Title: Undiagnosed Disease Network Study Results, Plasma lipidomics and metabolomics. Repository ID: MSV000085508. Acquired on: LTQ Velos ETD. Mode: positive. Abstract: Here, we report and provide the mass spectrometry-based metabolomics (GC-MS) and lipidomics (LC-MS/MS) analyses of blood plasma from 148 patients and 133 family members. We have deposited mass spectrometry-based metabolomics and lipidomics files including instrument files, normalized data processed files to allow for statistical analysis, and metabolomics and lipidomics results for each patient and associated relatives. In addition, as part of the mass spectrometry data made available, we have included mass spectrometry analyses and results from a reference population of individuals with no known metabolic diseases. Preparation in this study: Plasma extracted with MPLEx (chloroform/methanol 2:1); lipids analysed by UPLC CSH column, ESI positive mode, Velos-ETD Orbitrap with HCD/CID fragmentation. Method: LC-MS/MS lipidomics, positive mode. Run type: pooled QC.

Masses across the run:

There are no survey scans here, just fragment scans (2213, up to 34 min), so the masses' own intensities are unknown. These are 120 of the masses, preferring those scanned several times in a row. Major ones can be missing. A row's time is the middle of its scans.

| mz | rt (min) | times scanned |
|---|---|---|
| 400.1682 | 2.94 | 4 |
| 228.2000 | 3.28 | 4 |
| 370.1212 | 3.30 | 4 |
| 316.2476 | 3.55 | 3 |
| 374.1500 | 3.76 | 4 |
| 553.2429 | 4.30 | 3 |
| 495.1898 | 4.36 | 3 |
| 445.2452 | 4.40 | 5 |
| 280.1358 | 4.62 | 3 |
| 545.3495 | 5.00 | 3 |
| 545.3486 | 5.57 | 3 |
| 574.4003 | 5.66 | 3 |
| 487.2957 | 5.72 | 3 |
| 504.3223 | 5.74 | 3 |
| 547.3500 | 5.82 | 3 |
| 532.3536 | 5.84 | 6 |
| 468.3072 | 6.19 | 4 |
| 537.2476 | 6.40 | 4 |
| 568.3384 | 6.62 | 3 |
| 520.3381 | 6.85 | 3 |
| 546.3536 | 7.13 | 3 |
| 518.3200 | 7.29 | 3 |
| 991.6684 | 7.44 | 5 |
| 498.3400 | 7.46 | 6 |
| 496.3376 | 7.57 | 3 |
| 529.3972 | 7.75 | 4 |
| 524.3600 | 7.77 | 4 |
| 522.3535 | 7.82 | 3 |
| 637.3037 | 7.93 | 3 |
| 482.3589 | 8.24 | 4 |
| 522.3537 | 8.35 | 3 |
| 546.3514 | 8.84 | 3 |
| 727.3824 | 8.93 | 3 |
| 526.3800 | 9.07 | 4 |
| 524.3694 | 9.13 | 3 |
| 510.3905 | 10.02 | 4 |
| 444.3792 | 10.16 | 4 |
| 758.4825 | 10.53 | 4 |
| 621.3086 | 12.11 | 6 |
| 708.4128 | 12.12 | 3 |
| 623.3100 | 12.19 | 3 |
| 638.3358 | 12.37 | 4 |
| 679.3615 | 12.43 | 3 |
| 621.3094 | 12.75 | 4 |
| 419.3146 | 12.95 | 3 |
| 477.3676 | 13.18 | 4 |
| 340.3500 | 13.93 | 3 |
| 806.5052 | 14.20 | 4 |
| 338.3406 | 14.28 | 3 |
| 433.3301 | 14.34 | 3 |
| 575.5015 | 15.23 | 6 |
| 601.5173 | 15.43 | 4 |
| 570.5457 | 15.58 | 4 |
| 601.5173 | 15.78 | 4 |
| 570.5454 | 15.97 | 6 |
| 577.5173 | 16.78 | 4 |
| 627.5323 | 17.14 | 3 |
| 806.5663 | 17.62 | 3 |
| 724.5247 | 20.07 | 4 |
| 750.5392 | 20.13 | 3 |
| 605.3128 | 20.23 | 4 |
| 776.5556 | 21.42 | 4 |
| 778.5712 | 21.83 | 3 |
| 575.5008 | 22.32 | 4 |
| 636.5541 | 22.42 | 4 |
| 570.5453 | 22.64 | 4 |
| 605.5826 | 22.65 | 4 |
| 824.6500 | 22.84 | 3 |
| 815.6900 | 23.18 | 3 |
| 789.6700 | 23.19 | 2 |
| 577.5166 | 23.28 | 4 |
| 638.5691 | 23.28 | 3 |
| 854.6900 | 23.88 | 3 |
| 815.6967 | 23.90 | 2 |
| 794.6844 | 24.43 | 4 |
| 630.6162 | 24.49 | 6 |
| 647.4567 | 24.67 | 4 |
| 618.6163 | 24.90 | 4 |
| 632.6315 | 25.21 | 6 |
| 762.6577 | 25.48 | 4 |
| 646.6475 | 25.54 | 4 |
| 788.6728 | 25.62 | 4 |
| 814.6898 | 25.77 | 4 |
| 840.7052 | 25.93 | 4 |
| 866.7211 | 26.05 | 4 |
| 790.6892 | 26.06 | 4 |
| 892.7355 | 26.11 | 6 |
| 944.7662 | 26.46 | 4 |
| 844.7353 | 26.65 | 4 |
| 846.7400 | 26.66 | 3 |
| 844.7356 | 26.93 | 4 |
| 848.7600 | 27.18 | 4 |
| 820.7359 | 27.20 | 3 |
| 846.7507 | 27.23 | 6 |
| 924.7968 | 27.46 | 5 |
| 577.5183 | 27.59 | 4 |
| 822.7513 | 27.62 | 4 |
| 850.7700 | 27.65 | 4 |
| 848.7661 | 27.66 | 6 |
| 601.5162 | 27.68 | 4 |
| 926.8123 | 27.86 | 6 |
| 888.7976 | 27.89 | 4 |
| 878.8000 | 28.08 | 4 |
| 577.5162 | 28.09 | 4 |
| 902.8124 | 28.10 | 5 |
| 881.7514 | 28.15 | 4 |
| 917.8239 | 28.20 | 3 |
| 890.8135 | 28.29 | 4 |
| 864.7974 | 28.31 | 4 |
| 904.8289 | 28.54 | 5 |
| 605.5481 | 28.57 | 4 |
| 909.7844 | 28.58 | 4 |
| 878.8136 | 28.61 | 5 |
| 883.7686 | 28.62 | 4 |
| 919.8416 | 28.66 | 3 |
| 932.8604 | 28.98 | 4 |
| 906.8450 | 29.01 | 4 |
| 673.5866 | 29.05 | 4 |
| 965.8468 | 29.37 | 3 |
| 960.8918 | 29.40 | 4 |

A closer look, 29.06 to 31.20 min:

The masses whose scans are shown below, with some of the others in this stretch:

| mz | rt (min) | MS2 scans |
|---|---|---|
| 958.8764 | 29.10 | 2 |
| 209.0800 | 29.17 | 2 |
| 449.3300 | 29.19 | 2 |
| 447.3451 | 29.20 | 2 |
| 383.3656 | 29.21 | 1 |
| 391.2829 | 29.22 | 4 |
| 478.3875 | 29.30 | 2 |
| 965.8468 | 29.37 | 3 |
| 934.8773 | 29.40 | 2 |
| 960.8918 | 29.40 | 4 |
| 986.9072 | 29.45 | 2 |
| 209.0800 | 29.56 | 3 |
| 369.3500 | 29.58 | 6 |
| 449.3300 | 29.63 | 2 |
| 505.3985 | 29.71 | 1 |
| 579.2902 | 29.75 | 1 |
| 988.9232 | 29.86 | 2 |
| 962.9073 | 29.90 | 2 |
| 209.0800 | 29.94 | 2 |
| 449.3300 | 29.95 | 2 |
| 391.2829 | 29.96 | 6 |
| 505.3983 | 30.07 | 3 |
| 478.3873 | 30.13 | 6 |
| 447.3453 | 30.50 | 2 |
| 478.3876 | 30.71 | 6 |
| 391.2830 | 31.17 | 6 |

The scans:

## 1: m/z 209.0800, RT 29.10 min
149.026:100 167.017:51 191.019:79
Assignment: Tentative composition C11H13O4+. Much of the strong signal is not assigned to this ion.

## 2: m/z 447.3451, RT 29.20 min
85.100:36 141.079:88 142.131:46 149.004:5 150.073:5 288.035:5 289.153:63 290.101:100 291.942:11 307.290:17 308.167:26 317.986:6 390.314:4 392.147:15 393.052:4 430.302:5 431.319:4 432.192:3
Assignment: Tentative composition C28H47O4+. Much of the strong signal is not assigned to this ion.

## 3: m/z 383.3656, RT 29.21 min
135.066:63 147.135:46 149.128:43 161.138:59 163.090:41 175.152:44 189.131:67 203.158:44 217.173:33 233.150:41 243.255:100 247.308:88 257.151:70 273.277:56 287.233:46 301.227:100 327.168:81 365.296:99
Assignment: The ion is C28H47+. This scan alone may not settle the call. Much of the strong signal is not assigned to this ion.

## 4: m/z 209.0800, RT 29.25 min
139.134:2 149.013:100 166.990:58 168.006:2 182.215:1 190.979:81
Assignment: The ion is C11H13O4+. This scan alone may not settle the call. Much of the strong signal is not assigned to this ion.

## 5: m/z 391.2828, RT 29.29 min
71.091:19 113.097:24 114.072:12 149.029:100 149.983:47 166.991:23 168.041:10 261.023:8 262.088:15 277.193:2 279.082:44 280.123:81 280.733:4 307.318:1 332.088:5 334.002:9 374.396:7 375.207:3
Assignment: Tentative composition C24H39O4+. This scan alone may not settle the call. Much of the strong signal is not assigned to this ion.

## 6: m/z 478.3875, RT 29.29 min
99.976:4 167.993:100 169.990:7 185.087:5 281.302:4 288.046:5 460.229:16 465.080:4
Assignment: Tentative composition C29H52NO4+. This scan alone may not settle the call. Much of the strong signal is not assigned to this ion.

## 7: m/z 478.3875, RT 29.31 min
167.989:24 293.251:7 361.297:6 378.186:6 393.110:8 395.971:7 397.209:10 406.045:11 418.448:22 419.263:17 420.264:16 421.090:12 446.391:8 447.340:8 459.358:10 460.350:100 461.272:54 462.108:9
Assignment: Tentative composition C29H52NO4+. This scan alone may not settle the call. Much of the strong signal is not assigned to this ion.

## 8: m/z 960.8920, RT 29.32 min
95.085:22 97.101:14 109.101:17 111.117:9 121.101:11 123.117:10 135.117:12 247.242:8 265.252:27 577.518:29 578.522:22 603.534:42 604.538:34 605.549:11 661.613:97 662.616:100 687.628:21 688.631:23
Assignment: Level 3: TG 58:2 | C61H114O6 | [M+NH4]+.
Fragment ions:
687.628 C45H83O4+
661.613 C43H81O4+
605.549 C39H73O4+
603.534 C39H71O4+
577.518 C37H69O4+
265.252 C18H33O+
247.242 C18H31+
135.117 C10H15+
123.117 C9H15+
121.101 C9H13+
111.117 C8H15+
109.101 C8H13+
97.101 C7H13+
95.085 C7H11+

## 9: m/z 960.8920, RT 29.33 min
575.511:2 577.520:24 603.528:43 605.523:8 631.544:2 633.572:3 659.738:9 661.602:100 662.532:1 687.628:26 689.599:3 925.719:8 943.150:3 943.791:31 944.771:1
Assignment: Tentative composition C61H118NO6+. This scan alone may not settle the call.

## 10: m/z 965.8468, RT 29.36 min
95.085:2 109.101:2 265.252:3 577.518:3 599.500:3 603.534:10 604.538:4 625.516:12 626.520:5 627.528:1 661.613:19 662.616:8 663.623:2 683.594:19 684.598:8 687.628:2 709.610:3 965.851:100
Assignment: Appears at about the same time as scan 8, and together they fit one molecule, C61H114O6, as [M+NH4]+ there and [M+Na]+ here. That would make the ion C61H114NaO6+.
Fragment ions:
965.851 precursor
709.610 C45H82NaO4+
687.628 C45H83O4+
663.623 C41H84NaO4+
661.613 C43H81O4+
627.528 C39H72NaO4+
625.516 C39H70NaO4+
603.534 C39H71O4+
577.518 C37H69O4+
265.252 C18H33O+
109.101 C8H13+
95.085 C7H11+

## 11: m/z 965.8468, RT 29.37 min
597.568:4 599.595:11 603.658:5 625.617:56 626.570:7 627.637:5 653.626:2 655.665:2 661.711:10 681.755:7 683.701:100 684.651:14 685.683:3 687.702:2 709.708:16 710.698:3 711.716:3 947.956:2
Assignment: Elutes with scan 8, and the two masses fit one molecule, C61H114O6, as [M+NH4]+ there and [M+Na]+ here. The ion is then C61H114NaO6+.
Fragment ions:
709.708 C46H93O4+
683.701 C46H92NaO+
627.637 C42H84NaO+
599.595 C38H79O4+

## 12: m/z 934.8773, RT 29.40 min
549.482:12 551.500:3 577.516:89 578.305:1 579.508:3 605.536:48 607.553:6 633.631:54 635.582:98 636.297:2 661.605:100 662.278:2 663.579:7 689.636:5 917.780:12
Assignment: The ion is C59H116NO6+. Confidence 0.98. Likely class: Glycerolipids.
Fragment ions:
605.536 C38H71NO4+•
577.516 C37H69O4+

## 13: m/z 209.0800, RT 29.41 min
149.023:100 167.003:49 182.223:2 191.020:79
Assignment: Tentative composition C11H13O4+. This scan alone may not settle the call. Much of the strong signal is not assigned to this ion.

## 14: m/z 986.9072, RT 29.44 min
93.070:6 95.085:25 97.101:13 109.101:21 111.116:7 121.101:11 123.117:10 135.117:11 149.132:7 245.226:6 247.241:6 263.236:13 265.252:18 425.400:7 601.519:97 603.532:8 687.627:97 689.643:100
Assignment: triacylglycerol; TG 60:3; C63H116O6; [M+NH4]+. Only the total of carbons and double bonds is known.
Fragment ions:
689.643 C45H85O4+
687.627 C45H83O4+
603.532 C39H71O4+
601.519 C39H69O4+
265.252 C18H33O+
263.236 C18H31O+
247.241 C18H31+
245.226 C18H29+
149.132 C11H17+
135.117 C10H15+
123.117 C9H15+
121.101 C9H13+
111.116 C8H15+
109.101 C8H13+
97.101 C7H13+
95.085 C7H11+
93.070 C7H9+

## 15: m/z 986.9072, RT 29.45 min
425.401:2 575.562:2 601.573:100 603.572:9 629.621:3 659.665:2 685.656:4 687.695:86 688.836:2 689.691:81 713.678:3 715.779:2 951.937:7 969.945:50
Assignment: Tentative composition C63H120NO6+.

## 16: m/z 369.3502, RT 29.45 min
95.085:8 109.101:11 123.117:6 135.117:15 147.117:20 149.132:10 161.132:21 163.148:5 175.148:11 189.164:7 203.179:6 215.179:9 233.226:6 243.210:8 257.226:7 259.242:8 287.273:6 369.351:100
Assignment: The ion is C27H45+. Confidence 1.00. Likely class: Steroids and steroid derivatives.
Fragment ions:
369.351 precursor
287.273 C21H35+ (C6H10 lost)
259.242 C19H31+
257.226 C19H29+
243.210 C18H27+
233.226 C17H29+
215.179 C16H23+
203.179 C15H23+
189.164 C14H21+
175.148 C13H19+
163.148 C12H19+
161.132 C12H17+
149.132 C11H17+
147.117 C11H15+
135.117 C10H15+
123.117 C9H15+
109.101 C8H13+
95.085 C7H11+

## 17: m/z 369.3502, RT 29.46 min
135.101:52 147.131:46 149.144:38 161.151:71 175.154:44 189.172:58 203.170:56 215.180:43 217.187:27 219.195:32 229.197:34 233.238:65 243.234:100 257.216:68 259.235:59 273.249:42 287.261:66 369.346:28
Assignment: Tentative composition C27H45+. This scan alone may not settle the call. Much of the strong signal is not assigned to this ion.

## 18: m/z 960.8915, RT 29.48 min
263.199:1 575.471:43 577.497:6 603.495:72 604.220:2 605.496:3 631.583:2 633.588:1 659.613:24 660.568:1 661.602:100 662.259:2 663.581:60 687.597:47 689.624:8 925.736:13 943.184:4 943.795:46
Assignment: Tentative composition C61H118NO6+. Much of the strong signal is not assigned to this ion.

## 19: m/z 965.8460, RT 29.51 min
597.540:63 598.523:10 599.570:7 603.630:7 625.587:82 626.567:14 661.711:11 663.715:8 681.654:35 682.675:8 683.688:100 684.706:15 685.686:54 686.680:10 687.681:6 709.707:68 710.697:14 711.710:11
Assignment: Elutes with scan 8, and together they fit one molecule, C61H114O6, as [M+NH4]+ there and [M+Na]+ here. So this ion is probably C61H114NaO6+.
Fragment ions:
709.707 C46H93O4+
685.686 C47H89O2+
683.688 C44H91O4+
681.654 C47H85O2+
625.587 C41H78NaO2+
599.570 C39H76NaO2+

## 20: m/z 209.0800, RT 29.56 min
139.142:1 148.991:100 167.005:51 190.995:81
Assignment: Tentative composition C11H13O4+. Much of the strong signal is not assigned to this ion.

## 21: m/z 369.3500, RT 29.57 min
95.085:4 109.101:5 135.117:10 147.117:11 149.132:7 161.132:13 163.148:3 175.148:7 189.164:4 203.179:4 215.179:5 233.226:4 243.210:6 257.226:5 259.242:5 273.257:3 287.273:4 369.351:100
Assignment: The ion is C27H45+. Confidence 1.00. Likely class: Steroids and steroid derivatives.
Fragment ions:
369.351 precursor
287.273 C21H35+ (C6H10 lost)
273.257 C20H33+ (C7H12 lost)
259.242 C19H31+
257.226 C19H29+
243.210 C18H27+
233.226 C17H29+
215.179 C16H23+
203.179 C15H23+
189.164 C14H21+
175.148 C13H19+
163.148 C12H19+
161.132 C12H17+
149.132 C11H17+
147.117 C11H15+
135.117 C10H15+
109.101 C8H13+
95.085 C7H11+

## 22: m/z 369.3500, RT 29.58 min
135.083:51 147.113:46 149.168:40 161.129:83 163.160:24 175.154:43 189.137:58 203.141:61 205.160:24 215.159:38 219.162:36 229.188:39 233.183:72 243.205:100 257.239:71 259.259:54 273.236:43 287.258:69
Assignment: Tentative composition C27H45+. This scan alone may not settle the call. Much of the strong signal is not assigned to this ion.

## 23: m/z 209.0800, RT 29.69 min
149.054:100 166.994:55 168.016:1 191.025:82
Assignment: Tentative composition C11H13O4+. Much of the strong signal is not assigned to this ion.

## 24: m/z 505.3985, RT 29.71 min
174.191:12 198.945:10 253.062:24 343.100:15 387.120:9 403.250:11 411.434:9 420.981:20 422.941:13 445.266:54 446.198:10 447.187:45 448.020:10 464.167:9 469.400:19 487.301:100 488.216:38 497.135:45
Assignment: Tentative composition C30H53N2O4+. This scan alone may not settle the call.

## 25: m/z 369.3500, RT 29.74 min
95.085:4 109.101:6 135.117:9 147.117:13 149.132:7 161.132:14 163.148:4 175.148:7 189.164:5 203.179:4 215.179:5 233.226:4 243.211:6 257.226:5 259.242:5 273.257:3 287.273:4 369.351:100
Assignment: The ion is C27H45+. Confidence 1.00. Likely class: Steroids and steroid derivatives.
Fragment ions:
369.351 precursor
287.273 C21H35+ (C6H10 lost)
273.257 C20H33+ (C7H12 lost)
259.242 C19H31+
257.226 C19H29+
243.211 C18H27+
233.226 C17H29+
215.179 C16H23+
203.179 C15H23+
189.164 C14H21+
175.148 C13H19+
163.148 C12H19+
161.132 C12H17+
149.132 C11H17+
147.117 C11H15+
135.117 C10H15+
109.101 C8H13+
95.085 C7H11+

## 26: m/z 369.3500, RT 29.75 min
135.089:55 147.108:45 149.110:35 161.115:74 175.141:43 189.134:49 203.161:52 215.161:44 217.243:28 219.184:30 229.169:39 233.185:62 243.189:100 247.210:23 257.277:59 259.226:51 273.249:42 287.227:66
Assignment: Tentative composition C27H45+. This scan alone may not settle the call. Much of the strong signal is not assigned to this ion.

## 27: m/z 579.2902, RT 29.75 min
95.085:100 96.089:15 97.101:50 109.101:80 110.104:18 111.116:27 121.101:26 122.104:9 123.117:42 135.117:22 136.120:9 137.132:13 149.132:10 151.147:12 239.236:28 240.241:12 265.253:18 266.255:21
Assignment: Formula candidates: C38H43O3S+, score 0.73; C29H43N2O10+, score 0.09. The first would be C38H42O3S as [M+H]+. Under C38H43O3S+: assigned product ions: 265.253 C18H33O+, 239.236 C16H31O+, 151.147 C11H19+, 149.132 C11H17+, 137.132 C10H17+, 135.117 C10H15+, 123.117 C9H15+, 121.101 C9H13+, 111.116 C8H15+, 109.101 C8H13+, 97.101 C7H13+, 95.085 C7H11+.

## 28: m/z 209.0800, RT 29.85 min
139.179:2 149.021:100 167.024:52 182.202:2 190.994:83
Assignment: Tentative composition C11H13O4+. This scan alone may not settle the call. Much of the strong signal is not assigned to this ion.

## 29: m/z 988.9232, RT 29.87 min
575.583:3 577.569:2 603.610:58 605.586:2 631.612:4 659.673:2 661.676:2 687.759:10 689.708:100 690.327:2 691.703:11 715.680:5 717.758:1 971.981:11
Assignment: Tentative composition C63H122NO6+.

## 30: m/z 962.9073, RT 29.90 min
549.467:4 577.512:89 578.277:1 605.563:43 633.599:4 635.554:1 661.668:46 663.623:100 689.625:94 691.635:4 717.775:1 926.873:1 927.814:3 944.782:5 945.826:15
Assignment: The ion is C61H120NO6+.

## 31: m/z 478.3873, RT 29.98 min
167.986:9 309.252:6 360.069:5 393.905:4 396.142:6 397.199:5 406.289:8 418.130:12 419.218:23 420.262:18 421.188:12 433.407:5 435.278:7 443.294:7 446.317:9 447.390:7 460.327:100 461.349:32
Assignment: Tentative composition C29H52NO4+. This scan alone may not settle the call. Much of the strong signal is not assigned to this ion.

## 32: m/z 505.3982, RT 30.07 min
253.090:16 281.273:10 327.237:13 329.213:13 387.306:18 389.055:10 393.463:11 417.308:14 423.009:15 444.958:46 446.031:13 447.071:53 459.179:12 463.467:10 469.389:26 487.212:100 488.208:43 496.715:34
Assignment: Tentative composition C30H53N2O4+. This scan alone may not settle the call.

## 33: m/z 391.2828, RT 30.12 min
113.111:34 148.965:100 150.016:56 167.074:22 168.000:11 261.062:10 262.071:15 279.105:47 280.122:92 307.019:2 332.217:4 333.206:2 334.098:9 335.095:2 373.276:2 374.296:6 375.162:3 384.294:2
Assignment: The ion is C24H39O4+. This scan alone may not settle the call. Much of the strong signal is not assigned to this ion.

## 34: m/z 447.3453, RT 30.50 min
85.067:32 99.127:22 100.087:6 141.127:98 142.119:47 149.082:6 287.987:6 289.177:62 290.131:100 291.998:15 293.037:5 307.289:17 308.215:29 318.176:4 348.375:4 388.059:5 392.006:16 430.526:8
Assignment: Tentative composition C28H47O4+. Much of the strong signal is not assigned to this ion.

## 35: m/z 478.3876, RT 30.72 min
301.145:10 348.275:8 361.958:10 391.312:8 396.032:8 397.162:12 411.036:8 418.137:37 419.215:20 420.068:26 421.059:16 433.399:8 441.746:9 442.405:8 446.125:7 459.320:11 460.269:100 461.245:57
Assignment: Tentative composition C29H52NO4+. Much of the strong signal is not assigned to this ion.

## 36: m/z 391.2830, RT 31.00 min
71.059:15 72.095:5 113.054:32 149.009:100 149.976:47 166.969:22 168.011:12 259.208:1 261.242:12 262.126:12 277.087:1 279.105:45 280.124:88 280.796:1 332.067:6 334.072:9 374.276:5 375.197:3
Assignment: The ion is C24H39O4+. This scan alone may not settle the call. Much of the strong signal is not assigned to this ion.

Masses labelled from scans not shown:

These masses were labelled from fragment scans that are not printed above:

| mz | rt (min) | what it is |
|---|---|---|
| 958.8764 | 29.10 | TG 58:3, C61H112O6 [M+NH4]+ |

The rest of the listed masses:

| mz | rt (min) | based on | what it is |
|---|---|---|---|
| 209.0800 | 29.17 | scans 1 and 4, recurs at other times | tentatively C11H13O4+ (the spectrum may be mixed) (perhaps background, or a peak's tail) |
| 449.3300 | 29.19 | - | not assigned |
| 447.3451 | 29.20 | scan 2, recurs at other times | tentatively C28H47O4+ (the spectrum may be mixed) (perhaps background, or a peak's tail) |
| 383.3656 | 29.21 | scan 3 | probably C28H47+ (the spectrum may be mixed) |
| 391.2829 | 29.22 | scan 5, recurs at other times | tentatively C24H39O4+ (the spectrum may be mixed) (perhaps background, or a peak's tail) |
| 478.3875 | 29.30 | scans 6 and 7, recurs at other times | tentatively C29H52NO4+ (the spectrum may be mixed) (perhaps background, or a peak's tail) |
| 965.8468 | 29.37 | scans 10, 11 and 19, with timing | probably [M+Na]+ of the molecule that gives 960.8918 (TG 58:2) |
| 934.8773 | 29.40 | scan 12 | C59H116NO6+ |
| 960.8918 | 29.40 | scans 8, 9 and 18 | TG 58:2, C61H114O6 [M+NH4]+ |
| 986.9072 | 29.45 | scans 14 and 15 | TG 60:3, C63H116O6 [M+NH4]+ |
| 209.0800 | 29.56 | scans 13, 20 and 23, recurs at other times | tentatively C11H13O4+ (the spectrum may be mixed) (perhaps background, or a peak's tail) |
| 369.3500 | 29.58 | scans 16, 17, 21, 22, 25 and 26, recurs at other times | C27H45+ (perhaps background, or a peak's tail) |
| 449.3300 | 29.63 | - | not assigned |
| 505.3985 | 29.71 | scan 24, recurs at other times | tentatively C30H53N2O4+ (perhaps background, or a peak's tail) |
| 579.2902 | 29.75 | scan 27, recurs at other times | not assigned (perhaps background, or a peak's tail) |
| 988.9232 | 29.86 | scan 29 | tentatively C63H122NO6+ |
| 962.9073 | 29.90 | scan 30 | probably C61H120NO6+ |
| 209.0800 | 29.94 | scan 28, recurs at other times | tentatively C11H13O4+ (the spectrum may be mixed) (perhaps background, or a peak's tail) |
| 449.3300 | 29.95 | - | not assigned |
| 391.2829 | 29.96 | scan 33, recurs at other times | probably C24H39O4+ (the spectrum may be mixed) (perhaps background, or a peak's tail) |
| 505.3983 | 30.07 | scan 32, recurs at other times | tentatively C30H53N2O4+ (perhaps background, or a peak's tail) |
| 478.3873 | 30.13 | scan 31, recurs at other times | tentatively C29H52NO4+ (the spectrum may be mixed) (perhaps background, or a peak's tail) |
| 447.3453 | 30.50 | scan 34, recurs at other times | tentatively C28H47O4+ (the spectrum may be mixed) (perhaps background, or a peak's tail) |
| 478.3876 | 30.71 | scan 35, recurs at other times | tentatively C29H52NO4+ (the spectrum may be mixed) (perhaps background, or a peak's tail) |
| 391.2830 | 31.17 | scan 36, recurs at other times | probably C24H39O4+ (the spectrum may be mixed) (perhaps background, or a peak's tail) |

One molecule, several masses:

- At 29.40 min, 2 masses probably come from one molecule, TG 58:2 (C61H114O6): 960.8918 [M+NH4]+ and 965.8468 [M+Na]+.